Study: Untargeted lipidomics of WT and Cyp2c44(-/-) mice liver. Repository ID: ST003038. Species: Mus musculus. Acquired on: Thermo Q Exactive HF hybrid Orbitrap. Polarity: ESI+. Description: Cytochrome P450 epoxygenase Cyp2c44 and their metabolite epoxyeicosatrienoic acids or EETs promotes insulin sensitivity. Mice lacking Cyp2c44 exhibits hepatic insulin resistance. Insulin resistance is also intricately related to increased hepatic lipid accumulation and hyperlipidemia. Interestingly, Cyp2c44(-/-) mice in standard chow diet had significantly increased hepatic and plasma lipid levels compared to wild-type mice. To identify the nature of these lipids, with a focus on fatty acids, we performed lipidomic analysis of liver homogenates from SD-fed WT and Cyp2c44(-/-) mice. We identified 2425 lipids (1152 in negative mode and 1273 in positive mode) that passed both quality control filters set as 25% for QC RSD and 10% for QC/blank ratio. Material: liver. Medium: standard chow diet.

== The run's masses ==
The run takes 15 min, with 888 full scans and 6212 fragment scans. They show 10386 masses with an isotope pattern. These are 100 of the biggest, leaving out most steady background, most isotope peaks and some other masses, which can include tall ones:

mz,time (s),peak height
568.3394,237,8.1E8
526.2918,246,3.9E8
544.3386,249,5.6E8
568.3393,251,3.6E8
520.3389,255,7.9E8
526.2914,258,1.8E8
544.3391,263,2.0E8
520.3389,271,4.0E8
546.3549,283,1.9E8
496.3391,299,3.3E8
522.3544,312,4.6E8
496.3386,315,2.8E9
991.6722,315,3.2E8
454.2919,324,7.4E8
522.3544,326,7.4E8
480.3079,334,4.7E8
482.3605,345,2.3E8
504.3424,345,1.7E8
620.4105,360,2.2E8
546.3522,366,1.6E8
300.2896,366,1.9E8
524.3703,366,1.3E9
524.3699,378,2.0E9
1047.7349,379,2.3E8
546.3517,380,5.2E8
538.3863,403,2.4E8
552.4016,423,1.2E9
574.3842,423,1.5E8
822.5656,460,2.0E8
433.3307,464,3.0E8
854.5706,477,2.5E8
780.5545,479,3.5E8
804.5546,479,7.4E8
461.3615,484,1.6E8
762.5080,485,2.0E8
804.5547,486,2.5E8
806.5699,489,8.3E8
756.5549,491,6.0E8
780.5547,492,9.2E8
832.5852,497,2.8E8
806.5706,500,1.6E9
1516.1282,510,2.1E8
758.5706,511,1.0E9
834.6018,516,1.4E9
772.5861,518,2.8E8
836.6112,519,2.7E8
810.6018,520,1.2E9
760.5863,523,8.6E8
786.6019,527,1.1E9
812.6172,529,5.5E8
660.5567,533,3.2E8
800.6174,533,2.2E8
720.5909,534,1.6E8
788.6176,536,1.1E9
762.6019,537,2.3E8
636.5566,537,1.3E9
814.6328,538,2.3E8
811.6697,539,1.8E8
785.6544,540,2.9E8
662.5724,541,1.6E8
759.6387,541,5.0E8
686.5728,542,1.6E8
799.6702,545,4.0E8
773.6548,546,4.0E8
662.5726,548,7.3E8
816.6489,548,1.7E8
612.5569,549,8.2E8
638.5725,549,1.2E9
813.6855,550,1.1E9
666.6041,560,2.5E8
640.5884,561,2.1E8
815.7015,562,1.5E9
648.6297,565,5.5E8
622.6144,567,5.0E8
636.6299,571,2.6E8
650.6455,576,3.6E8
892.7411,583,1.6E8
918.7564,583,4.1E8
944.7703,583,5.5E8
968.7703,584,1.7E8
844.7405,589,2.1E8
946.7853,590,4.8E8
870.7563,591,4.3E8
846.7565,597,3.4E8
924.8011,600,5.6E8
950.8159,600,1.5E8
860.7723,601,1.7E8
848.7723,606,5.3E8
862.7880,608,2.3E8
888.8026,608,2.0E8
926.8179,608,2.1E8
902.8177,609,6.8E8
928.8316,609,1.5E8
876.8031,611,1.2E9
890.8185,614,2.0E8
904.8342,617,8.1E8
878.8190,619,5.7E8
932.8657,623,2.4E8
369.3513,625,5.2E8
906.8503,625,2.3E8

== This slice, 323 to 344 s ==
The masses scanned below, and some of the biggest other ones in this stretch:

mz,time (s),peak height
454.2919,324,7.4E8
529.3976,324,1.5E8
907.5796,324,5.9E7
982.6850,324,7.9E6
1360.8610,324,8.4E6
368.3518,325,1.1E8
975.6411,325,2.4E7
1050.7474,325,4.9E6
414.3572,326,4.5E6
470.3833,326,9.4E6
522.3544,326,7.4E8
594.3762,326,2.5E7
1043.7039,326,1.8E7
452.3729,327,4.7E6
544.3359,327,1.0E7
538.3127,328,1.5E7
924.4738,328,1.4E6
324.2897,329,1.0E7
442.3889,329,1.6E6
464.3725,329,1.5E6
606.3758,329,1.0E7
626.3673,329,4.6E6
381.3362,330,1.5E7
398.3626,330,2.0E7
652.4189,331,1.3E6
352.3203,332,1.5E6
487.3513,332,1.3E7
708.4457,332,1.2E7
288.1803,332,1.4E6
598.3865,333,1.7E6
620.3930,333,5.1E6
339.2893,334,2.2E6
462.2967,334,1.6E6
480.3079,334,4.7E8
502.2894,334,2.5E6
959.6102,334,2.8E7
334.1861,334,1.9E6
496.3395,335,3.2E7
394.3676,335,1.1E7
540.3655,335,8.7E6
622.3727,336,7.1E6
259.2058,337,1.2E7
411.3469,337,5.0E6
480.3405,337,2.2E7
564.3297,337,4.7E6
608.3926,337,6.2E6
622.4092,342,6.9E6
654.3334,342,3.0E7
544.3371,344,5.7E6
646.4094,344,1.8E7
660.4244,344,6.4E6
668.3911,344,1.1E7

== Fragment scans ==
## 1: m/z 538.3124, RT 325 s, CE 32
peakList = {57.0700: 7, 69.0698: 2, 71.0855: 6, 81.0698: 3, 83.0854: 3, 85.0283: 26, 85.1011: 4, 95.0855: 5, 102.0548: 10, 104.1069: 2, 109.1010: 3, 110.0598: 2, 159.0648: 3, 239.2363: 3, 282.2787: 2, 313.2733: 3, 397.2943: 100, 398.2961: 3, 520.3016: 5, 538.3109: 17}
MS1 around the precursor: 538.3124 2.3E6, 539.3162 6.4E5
Ion formula C25H49NO9P+; adduct and structure open.
Fragment ions: 57.0700 C4H9+; 71.0855 C5H11+; 85.0283 C4H5O2+; 85.1011 C6H13+; 95.0855 C7H11+; 102.0548 C4H8NO2+; 397.2943 C23H41O5+; 520.3016 C25H47NO8P+; 538.3109 C25H49NO9P+ precursor

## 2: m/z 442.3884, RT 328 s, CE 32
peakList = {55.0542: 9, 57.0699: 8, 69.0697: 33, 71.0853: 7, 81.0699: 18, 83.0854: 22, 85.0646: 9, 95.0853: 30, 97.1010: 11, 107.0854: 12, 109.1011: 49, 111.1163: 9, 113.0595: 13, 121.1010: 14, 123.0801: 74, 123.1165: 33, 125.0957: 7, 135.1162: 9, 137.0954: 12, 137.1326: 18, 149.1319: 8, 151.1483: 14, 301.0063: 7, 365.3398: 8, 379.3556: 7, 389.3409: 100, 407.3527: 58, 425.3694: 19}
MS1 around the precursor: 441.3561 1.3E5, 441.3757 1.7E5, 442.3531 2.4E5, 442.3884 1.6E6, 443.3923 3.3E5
C26H52NO4+; most likely C26H48O4 as [M+NH4]+. No structure assigned.
Fragment ions: 55.0542 C4H7+; 57.0699 C4H9+; 69.0697 C5H9+; 71.0853 C5H11+; 81.0699 C6H9+; 83.0854 C6H11+; 85.0646 C5H9O+; 95.0853 C7H11+; 97.1010 C7H13+; 107.0854 C8H11+; 109.1011 C8H13+; 111.1163 C8H15+; 113.0595 C6H9O2+; 125.0957 C8H13O+; 135.1162 C10H15+; 137.0954 C9H13O+; 137.1326 C10H17+; 149.1319 C11H17+; 151.1483 C11H19+; 365.3398 C24H45O2+; 379.3556 C25H47O2+; 389.3409 C26H45O2+; 407.3527 C26H47O3+

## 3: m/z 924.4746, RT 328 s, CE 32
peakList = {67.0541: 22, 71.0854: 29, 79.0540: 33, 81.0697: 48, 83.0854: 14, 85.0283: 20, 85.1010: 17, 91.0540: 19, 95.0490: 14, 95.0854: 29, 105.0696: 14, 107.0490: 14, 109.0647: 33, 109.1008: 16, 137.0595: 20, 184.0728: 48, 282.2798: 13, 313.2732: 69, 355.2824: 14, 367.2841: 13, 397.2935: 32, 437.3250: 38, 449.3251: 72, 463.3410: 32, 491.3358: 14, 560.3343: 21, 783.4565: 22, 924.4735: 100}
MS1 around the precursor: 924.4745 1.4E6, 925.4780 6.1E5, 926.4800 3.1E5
Mass differences fit C2H8NO4P to 783.4565. Small ions: 109.1008 C8H13+, 105.0696 C8H9+, 95.0854 C7H11+, 91.0540 C7H7+, 85.1010 C6H13+, 85.0283 C4H5O2+, 83.0854 C6H11+, 81.0697 C6H9+, 79.0540 C6H7+, 71.0854 C5H11+, 67.0541 C5H7+. Commonly read as 91.0540 (benzyl or tropylium), though other structures fit.

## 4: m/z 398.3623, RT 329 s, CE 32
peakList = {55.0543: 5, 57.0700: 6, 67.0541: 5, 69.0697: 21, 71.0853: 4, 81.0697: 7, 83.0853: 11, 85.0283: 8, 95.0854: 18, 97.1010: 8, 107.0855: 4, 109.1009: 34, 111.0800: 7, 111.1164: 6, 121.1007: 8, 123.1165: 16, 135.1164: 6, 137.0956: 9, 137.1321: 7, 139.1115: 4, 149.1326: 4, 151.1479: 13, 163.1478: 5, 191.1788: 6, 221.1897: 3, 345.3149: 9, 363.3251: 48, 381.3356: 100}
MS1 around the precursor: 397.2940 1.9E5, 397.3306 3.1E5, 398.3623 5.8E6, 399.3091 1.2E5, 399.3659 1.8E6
Ion formula C24H48NO3+; adduct and structure open.
Fragment ions: 55.0543 C4H7+; 57.0700 C4H9+; 67.0541 C5H7+; 69.0697 C5H9+; 71.0853 C5H11+; 81.0697 C6H9+; 83.0853 C6H11+; 85.0283 C4H5O2+; 95.0854 C7H11+; 97.1010 C7H13+; 109.1009 C8H13+; 111.0800 C7H11O+; 111.1164 C8H15+; 135.1164 C10H15+; 137.0956 C9H13O+; 137.1321 C10H17+; 139.1115 C9H15O+; 149.1326 C11H17+; 151.1479 C11H19+; 163.1478 C12H19+; 191.1788 C14H23+; 345.3149 C24H41O+; 363.3251 C24H43O2+; 381.3356 C24H45O3+

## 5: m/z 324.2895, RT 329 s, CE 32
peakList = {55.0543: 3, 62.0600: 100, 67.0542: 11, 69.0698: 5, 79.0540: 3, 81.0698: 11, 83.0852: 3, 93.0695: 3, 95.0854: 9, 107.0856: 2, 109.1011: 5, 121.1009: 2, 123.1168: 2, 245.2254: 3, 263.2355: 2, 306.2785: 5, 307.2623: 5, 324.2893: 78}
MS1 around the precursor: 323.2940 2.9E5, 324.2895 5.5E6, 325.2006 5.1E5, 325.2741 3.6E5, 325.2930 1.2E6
Ion formula C20H38NO2+; adduct and structure open. May be an in-source fragment.
Fragment ions: 62.0600 C2H8NO+; 67.0542 C5H7+; 69.0698 C5H9+; 81.0698 C6H9+; 95.0854 C7H11+; 109.1011 C8H13+; 306.2785 C20H36NO+; 307.2623 C20H35O2+; 324.2893 C20H38NO2+ precursor

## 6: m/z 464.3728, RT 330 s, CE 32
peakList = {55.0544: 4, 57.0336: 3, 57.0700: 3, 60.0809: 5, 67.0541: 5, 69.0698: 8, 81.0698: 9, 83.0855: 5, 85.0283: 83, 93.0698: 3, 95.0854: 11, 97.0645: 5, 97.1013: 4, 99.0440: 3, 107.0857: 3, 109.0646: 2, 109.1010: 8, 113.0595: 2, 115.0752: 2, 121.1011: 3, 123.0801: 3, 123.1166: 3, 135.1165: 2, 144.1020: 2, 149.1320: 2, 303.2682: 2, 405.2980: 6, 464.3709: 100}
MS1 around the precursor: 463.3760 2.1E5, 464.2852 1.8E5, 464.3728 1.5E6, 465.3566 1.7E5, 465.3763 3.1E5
Ion formula C26H51NNaO4+; adduct and structure open. Another ion of the same compound would help confirm this.
Fragment ions: 55.0544 C4H7+; 60.0809 C3H10N+; 67.0541 C5H7+; 69.0698 C5H9+; 81.0698 C6H9+; 83.0855 C6H11+; 85.0283 C4H5O2+; 95.0854 C7H11+; 97.0645 C6H9O+; 97.1013 C7H13+; 109.1010 C8H13+; 405.2980 C23H42NaO4+; 464.3709 C26H51NNaO4+ precursor

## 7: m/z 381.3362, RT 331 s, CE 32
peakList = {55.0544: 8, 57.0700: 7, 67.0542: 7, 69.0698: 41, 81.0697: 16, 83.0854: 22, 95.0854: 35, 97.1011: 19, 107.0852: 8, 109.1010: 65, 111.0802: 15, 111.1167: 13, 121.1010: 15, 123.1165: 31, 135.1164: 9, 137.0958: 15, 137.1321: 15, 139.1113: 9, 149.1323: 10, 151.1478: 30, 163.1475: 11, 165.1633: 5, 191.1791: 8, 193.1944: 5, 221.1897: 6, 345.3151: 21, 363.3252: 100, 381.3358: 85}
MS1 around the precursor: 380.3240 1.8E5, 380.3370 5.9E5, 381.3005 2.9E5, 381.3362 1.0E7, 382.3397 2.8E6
Comes out with scan 4, whose fragments include this mass, so it may be a piece formed before the scan. Going by this scan only: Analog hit: FA 22:1 | [M+H]+ | delta +42.0106 | +C2H2O. 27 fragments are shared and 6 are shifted. Formula C24H44O3, [M+H]+. Treat the relationship as a lead only.
Fragment ions: 55.0544 C4H7+; 57.0700 C4H9+; 67.0542 C5H7+; 69.0698 C5H9+; 81.0697 C6H9+; 83.0854 C6H11+; 95.0854 C7H11+; 97.1011 C7H13+; 107.0852 C8H11+; 109.1010 C8H13+; 111.0802 C7H11O+; 111.1167 C8H15+; 135.1164 C10H15+; 137.0958 C9H13O+; 137.1321 C10H17+; 139.1113 C9H15O+; 149.1323 C11H17+; 151.1478 C11H19+; 163.1475 C12H19+; 165.1633 C12H21+; 191.1791 C14H23+; 221.1897 C15H25O+; 345.3151 C24H41O+; 363.3252 C24H43O2+; 381.3358 C24H45O3+ precursor

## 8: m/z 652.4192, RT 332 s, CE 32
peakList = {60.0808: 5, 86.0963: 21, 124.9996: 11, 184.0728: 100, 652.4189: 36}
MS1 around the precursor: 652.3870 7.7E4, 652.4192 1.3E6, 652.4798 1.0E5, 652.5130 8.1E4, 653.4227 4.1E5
Ion formula C32H63NO10P+; adduct and structure open. Class: Glycerophospholipids.
Fragment ions: 60.0808 C3H10N+; 86.0963 C5H12N+; 124.9996 C2H6O4P+; 184.0728 C5H15NO4P+; 652.4189 C32H63NO10P+ precursor

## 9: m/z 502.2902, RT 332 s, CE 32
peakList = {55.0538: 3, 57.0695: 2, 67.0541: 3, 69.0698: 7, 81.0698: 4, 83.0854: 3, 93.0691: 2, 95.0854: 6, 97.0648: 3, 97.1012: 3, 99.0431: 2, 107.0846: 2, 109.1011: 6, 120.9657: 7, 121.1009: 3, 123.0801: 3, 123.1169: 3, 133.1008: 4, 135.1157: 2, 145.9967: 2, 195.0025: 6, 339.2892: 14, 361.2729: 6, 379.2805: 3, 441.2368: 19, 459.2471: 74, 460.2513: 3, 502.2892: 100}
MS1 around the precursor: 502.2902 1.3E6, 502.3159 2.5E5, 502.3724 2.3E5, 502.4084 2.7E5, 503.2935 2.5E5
Tentative: LPE 18:1 (C23H46NO7P, [M+Na]+).
Fragment ions: 81.0698 C6H9+; 83.0854 C6H11+; 93.0691 C7H9+; 95.0854 C7H11+; 97.1012 C7H13+; 107.0846 C8H11+; 109.1011 C8H13+; 135.1157 C10H15+; 145.9967 C2H6NNaO3P+; 195.0025 C3H9NaO6P+; 339.2892 C21H39O3+; 379.2805 C21H40NaO4+; 441.2368 C21H39NaO6P+; 459.2471 C21H41NaO7P+; 502.2892 C23H46NNaO7P+ precursor

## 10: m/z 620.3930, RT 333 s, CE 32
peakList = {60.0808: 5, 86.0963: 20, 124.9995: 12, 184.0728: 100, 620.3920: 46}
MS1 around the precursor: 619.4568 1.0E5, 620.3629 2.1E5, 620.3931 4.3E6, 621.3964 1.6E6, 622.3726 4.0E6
Ion formula C31H59NO9P+; adduct and structure open.
Fragment ions: 60.0808 C3H10N+; 86.0963 C5H12N+; 124.9995 C2H6O4P+; 184.0728 C5H15NO4P+; 620.3920 C31H59NO9P+ precursor

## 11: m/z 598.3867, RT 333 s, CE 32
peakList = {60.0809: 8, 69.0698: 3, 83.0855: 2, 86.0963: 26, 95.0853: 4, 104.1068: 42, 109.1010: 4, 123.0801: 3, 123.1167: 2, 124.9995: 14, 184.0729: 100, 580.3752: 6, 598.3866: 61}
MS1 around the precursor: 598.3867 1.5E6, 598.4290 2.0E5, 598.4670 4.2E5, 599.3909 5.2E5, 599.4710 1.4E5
Level 3: LPC 24:5 | C32H56NO7P | [M+H]+.
Fragment ions: 60.0809 C3H10N+; 86.0963 C5H12N+; 104.1068 C5H14NO+; 124.9995 C2H6O4P+; 184.0729 C5H15NO4P+; 580.3752 C32H55NO6P+; 598.3866 C32H57NO7P+ precursor

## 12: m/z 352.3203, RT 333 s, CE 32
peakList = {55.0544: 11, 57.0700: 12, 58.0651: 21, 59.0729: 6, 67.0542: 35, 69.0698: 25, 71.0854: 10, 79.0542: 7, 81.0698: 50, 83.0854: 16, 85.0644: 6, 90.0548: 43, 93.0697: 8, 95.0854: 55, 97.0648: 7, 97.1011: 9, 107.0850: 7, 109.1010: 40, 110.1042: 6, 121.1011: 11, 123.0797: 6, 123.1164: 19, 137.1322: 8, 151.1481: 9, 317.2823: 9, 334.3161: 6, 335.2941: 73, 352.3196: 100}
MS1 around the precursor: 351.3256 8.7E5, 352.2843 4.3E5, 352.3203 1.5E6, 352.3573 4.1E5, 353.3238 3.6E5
Ion formula C22H42NO2+; adduct and structure open.
Fragment ions: 55.0544 C4H7+; 57.0700 C4H9+; 58.0651 C3H8N+; 67.0542 C5H7+; 69.0698 C5H9+; 71.0854 C5H11+; 79.0542 C6H7+; 81.0698 C6H9+; 83.0854 C6H11+; 85.0644 C5H9O+; 90.0548 C3H8NO2+; 93.0697 C7H9+; 95.0854 C7H11+; 97.0648 C6H9O+; 97.1011 C7H13+; 107.0850 C8H11+; 109.1010 C8H13+; 137.1322 C10H17+; 151.1481 C11H19+; 317.2823 C22H37O+; 335.2941 C22H39O2+; 352.3196 C22H42NO2+ precursor

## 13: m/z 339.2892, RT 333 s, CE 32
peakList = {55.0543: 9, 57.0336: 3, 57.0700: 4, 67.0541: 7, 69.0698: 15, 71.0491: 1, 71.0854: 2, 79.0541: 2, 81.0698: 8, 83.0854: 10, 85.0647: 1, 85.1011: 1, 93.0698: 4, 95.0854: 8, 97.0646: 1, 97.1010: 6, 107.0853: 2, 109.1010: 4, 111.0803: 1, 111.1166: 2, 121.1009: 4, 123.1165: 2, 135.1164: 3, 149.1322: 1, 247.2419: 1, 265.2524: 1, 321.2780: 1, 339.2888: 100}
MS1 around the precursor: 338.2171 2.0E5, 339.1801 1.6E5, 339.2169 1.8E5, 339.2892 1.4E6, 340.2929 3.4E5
Ion formula C21H39O3+; adduct and structure open. Class: Glycerolipids. May be an in-source fragment.
Fragment ions: 55.0543 C4H7+; 57.0336 C3H5O+; 57.0700 C4H9+; 67.0541 C5H7+; 69.0698 C5H9+; 71.0854 C5H11+; 79.0541 C6H7+; 81.0698 C6H9+; 83.0854 C6H11+; 85.0647 C5H9O+; 85.1011 C6H13+; 93.0698 C7H9+; 95.0854 C7H11+; 97.0646 C6H9O+; 97.1010 C7H13+; 107.0853 C8H11+; 109.1010 C8H13+; 111.0803 C7H11O+; 111.1166 C8H15+; 135.1164 C10H15+; 149.1322 C11H17+; 247.2419 C18H31+; 265.2524 C18H33O+; 321.2780 C21H37O2+; 339.2888 C21H39O3+ precursor

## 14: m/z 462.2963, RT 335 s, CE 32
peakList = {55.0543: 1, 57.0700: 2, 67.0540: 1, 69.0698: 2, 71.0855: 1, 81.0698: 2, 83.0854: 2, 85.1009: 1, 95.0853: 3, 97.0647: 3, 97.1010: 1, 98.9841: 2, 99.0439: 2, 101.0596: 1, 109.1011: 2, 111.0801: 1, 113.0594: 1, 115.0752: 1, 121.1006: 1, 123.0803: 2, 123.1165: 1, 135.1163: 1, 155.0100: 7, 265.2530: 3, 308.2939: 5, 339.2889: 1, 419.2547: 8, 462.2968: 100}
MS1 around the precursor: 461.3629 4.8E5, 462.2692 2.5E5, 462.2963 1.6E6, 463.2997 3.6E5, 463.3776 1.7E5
Small ions: 135.1163 C10H15+, 109.1011 C8H13+, 97.1010 C7H13+, 95.0853 C7H11+, 85.1009 C6H13+, 83.0854 C6H11+, 81.0698 C6H9+, 71.0855 C5H11+, 69.0698 C5H9+, 67.0540 C5H7+, 57.0700 C4H9+, 55.0543 C4H7+. Formula candidates: C23H45NO6P+ 0.42.

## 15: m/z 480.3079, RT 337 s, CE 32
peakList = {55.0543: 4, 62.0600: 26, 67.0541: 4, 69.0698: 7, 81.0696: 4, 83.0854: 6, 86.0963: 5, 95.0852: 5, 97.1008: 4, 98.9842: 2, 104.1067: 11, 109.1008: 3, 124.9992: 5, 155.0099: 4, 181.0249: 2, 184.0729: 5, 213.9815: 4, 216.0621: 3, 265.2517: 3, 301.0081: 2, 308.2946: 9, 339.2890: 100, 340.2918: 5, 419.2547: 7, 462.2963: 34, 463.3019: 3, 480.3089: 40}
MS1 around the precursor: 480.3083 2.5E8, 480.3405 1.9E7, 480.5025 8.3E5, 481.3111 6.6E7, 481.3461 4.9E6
Elutes with scan 9, and the two masses fit one molecule, C23H46NO7P, as [M+Na]+ there and [M+H]+ here. Level 3: LPE 18:1 | C23H46NO7P | [M+H]+.
Fragment ions: 55.0543 C4H7+; 62.0600 C2H8NO+; 69.0698 C5H9+; 81.0696 C6H9+; 83.0854 C6H11+; 95.0852 C7H11+; 155.0099 C3H8O5P+; 308.2946 C20H38NO+; 339.2890 C21H39O3+; 419.2547 C21H40O6P+; 462.2963 C23H45NO6P+; 480.3089 C23H47NO7P+ precursor

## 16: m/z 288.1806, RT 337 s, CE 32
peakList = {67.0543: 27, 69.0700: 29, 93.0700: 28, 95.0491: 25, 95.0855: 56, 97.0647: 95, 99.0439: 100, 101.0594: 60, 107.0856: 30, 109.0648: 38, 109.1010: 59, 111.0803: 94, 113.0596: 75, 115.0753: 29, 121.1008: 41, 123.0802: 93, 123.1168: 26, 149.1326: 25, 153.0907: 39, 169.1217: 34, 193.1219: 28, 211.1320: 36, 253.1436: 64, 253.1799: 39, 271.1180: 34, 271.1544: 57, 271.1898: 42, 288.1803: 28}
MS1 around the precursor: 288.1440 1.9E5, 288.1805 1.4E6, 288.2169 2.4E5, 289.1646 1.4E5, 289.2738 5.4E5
C14H26NO5+; most likely C14H22O5 as [M+NH4]+. No structure assigned.
Fragment ions: 67.0543 C5H7+; 69.0700 C5H9+; 93.0700 C7H9+; 95.0491 C6H7O+; 95.0855 C7H11+; 97.0647 C6H9O+; 99.0439 C5H7O2+; 101.0594 C5H9O2+; 107.0856 C8H11+; 109.0648 C7H9O+; 109.1010 C8H13+; 111.0803 C7H11O+; 113.0596 C6H9O2+; 115.0753 C6H11O2+; 149.1326 C11H17+; 153.0907 C9H13O2+; 169.1217 C10H17O2+; 193.1219 C12H17O2+; 211.1320 C12H19O3+; 253.1436 C14H21O4+; 271.1544 C14H23O5+; 288.1803 C14H26NO5+ precursor

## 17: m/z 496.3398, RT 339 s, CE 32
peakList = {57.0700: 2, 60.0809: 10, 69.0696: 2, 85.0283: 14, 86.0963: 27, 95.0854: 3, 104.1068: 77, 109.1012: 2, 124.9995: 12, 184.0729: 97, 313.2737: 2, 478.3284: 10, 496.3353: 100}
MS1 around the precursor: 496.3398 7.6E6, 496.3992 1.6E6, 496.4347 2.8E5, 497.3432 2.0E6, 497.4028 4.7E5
Level 3: LPC 16:0 | C24H50NO7P | [M+H]+.
Fragment ions: 60.0809 C3H10N+; 85.0283 C4H5O2+; 86.0963 C5H12N+; 104.1068 C5H14NO+; 124.9995 C2H6O4P+; 184.0729 C5H15NO4P+; 478.3284 C24H49NO6P+; 496.3353 C24H51NO7P+ precursor

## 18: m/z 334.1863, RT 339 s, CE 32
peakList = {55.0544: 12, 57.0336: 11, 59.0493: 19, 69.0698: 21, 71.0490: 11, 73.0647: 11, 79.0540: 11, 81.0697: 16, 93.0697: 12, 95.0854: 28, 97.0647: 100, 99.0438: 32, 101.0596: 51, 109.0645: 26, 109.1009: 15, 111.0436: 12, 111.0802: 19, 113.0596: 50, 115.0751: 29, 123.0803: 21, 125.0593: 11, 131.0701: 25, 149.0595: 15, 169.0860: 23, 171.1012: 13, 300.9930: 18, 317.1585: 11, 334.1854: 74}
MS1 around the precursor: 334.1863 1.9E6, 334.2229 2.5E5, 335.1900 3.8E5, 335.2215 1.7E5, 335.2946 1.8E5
C15H28NO7+; most likely C15H24O7 as [M+NH4]+. No structure assigned.
Fragment ions: 55.0544 C4H7+; 57.0336 C3H5O+; 59.0493 C3H7O+; 69.0698 C5H9+; 71.0490 C4H7O+; 73.0647 C4H9O+; 79.0540 C6H7+; 81.0697 C6H9+; 93.0697 C7H9+; 95.0854 C7H11+; 97.0647 C6H9O+; 99.0438 C5H7O2+; 101.0596 C5H9O2+; 109.0645 C7H9O+; 109.1009 C8H13+; 111.0436 C6H7O2+; 111.0802 C7H11O+; 113.0596 C6H9O2+; 115.0751 C6H11O2+; 125.0593 C7H9O2+; 131.0701 C6H11O3+; 149.0595 C9H9O2+; 169.0860 C9H13O3+; 171.1012 C9H15O3+; 317.1585 C15H25O7+; 334.1854 C15H28NO7+ precursor

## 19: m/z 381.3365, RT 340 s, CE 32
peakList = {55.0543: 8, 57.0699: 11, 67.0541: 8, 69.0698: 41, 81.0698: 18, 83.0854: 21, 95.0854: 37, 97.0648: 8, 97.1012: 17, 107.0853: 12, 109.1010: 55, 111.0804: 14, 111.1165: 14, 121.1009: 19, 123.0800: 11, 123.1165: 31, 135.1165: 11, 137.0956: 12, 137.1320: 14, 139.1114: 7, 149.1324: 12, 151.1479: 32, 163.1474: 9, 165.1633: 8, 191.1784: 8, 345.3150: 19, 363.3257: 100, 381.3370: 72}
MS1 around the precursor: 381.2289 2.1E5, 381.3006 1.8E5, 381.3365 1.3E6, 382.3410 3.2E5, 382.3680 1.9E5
Appears at about the same time as scan 4, which has this ion among its fragments, so it may be a piece broken off in the ion source. From this scan alone: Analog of FA 22:1; mass difference +42.0106, +C2H2O. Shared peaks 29, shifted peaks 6. Likely C24H44O3, observed as [M+H]+. The scaffold is a hypothesis.
Fragment ions: 55.0543 C4H7+; 57.0699 C4H9+; 67.0541 C5H7+; 69.0698 C5H9+; 81.0698 C6H9+; 83.0854 C6H11+; 95.0854 C7H11+; 97.0648 C6H9O+; 97.1012 C7H13+; 107.0853 C8H11+; 109.1010 C8H13+; 111.0804 C7H11O+; 111.1165 C8H15+; 135.1165 C10H15+; 137.0956 C9H13O+; 137.1320 C10H17+; 139.1114 C9H15O+; 149.1324 C11H17+; 151.1479 C11H19+; 163.1474 C12H19+; 165.1633 C12H21+; 191.1784 C14H23+; 345.3150 C24H41O+; 363.3257 C24H43O2+; 381.3370 C24H45O3+ precursor

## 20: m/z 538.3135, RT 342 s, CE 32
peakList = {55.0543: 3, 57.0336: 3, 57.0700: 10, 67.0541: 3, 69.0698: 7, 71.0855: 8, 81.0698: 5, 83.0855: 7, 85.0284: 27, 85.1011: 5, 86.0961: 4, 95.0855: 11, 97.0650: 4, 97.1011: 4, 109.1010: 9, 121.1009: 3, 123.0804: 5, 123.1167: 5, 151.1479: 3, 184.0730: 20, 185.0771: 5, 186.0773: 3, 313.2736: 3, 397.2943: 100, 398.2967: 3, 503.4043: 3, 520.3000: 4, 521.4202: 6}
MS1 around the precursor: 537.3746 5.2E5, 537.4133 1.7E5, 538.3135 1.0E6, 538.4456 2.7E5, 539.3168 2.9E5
Ion formula C25H49NO9P+; adduct and structure open. Class: Glycerophospholipids.
Fragment ions: 57.0700 C4H9+; 69.0698 C5H9+; 71.0855 C5H11+; 81.0698 C6H9+; 83.0855 C6H11+; 85.0284 C4H5O2+; 85.1011 C6H13+; 86.0961 C5H12N+; 95.0855 C7H11+; 97.0650 C6H9O+; 97.1011 C7H13+; 109.1010 C8H13+; 184.0730 C5H15NO4P+; 397.2943 C23H41O5+

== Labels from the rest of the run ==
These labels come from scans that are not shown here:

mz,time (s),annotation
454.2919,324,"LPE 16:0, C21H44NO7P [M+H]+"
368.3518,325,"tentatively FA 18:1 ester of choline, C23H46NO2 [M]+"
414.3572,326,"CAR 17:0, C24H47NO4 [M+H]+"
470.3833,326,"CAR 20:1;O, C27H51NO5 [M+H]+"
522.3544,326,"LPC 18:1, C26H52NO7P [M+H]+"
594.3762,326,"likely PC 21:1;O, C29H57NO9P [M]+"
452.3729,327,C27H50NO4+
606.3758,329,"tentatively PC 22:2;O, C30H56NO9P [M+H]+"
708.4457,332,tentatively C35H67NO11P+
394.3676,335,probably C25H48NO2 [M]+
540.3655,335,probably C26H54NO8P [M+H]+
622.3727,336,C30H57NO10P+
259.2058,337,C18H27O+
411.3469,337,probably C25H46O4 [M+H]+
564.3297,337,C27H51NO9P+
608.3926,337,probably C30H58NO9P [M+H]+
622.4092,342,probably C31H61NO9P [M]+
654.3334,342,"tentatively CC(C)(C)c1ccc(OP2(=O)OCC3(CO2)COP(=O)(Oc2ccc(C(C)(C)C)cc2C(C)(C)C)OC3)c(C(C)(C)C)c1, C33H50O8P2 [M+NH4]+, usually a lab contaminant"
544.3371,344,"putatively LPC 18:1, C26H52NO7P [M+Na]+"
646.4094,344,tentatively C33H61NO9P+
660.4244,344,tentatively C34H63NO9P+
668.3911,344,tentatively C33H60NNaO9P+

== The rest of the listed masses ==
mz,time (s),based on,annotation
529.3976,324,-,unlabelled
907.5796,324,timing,probably [2M+H]+ of the molecule that gives 454.2919 (LPE 16:0)
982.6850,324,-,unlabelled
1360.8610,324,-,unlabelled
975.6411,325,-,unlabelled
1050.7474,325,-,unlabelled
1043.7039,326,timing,probably [2M+H]+ of the molecule that gives 522.3544 (LPC 18:1)
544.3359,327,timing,probably [M+Na]+ of the molecule that gives 522.3544 (LPC 18:1)
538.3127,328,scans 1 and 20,C25H49NO9P+
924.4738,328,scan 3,unlabelled
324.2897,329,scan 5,C20H38NO2+
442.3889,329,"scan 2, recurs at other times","probably C26H48O4 [M+NH4]+ (perhaps background, or a peak's tail)"
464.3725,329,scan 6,probably C26H51NNaO4+
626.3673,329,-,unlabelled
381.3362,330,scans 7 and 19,probably C24H44O3 [M+H]+
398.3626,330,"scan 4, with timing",probably [M+NH4]+ of the molecule that gives 381.3362 (C24H44O3)
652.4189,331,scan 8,C32H63NO10P+
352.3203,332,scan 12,C22H42NO2+
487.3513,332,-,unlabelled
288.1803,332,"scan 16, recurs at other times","probably C14H22O5 [M+NH4]+ (perhaps background, or a peak's tail)"
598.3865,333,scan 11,"LPC 24:5, C32H56NO7P [M+H]+"
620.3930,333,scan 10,C31H59NO9P+
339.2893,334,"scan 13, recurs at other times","C21H39O3+ (perhaps background, or a peak's tail)"
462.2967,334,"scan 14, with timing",probably [M+H-H2O]+ of the molecule that gives 480.3079 (LPE 18:1)
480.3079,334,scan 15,"LPE 18:1, C23H46NO7P [M+H]+"
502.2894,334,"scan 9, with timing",probably [M+Na]+ of the molecule that gives 480.3079 (LPE 18:1)
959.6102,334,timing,probably [2M+H]+ of the molecule that gives 480.3079 (LPE 18:1)
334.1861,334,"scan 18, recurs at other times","probably C15H24O7 [M+NH4]+ (perhaps background, or a peak's tail)"
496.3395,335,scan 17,"LPC 16:0, C24H50NO7P [M+H]+"
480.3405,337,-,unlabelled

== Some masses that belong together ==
- At 324 s, 2 masses probably come from one molecule, LPE 16:0 (C21H44NO7P): 454.2919 [M+H]+ and 907.5796 [2M+H]+.
- At 326 s, 3 masses probably come from one molecule, LPC 18:1 (C26H52NO7P): 522.3544 [M+H]+, 544.3359 [M+Na]+ and 1043.7039 [2M+H]+.
- At 330 s, 2 masses probably come from one molecule, C24H44O3: 381.3362 [M+H]+ and 398.3626 [M+NH4]+.
- At 334 s, 4 masses probably come from one molecule, LPE 18:1 (C23H46NO7P): 480.3079 [M+H]+, 502.2894 [M+Na]+, 462.2967 [M+H-H2O]+ and 959.6102 [2M+H]+.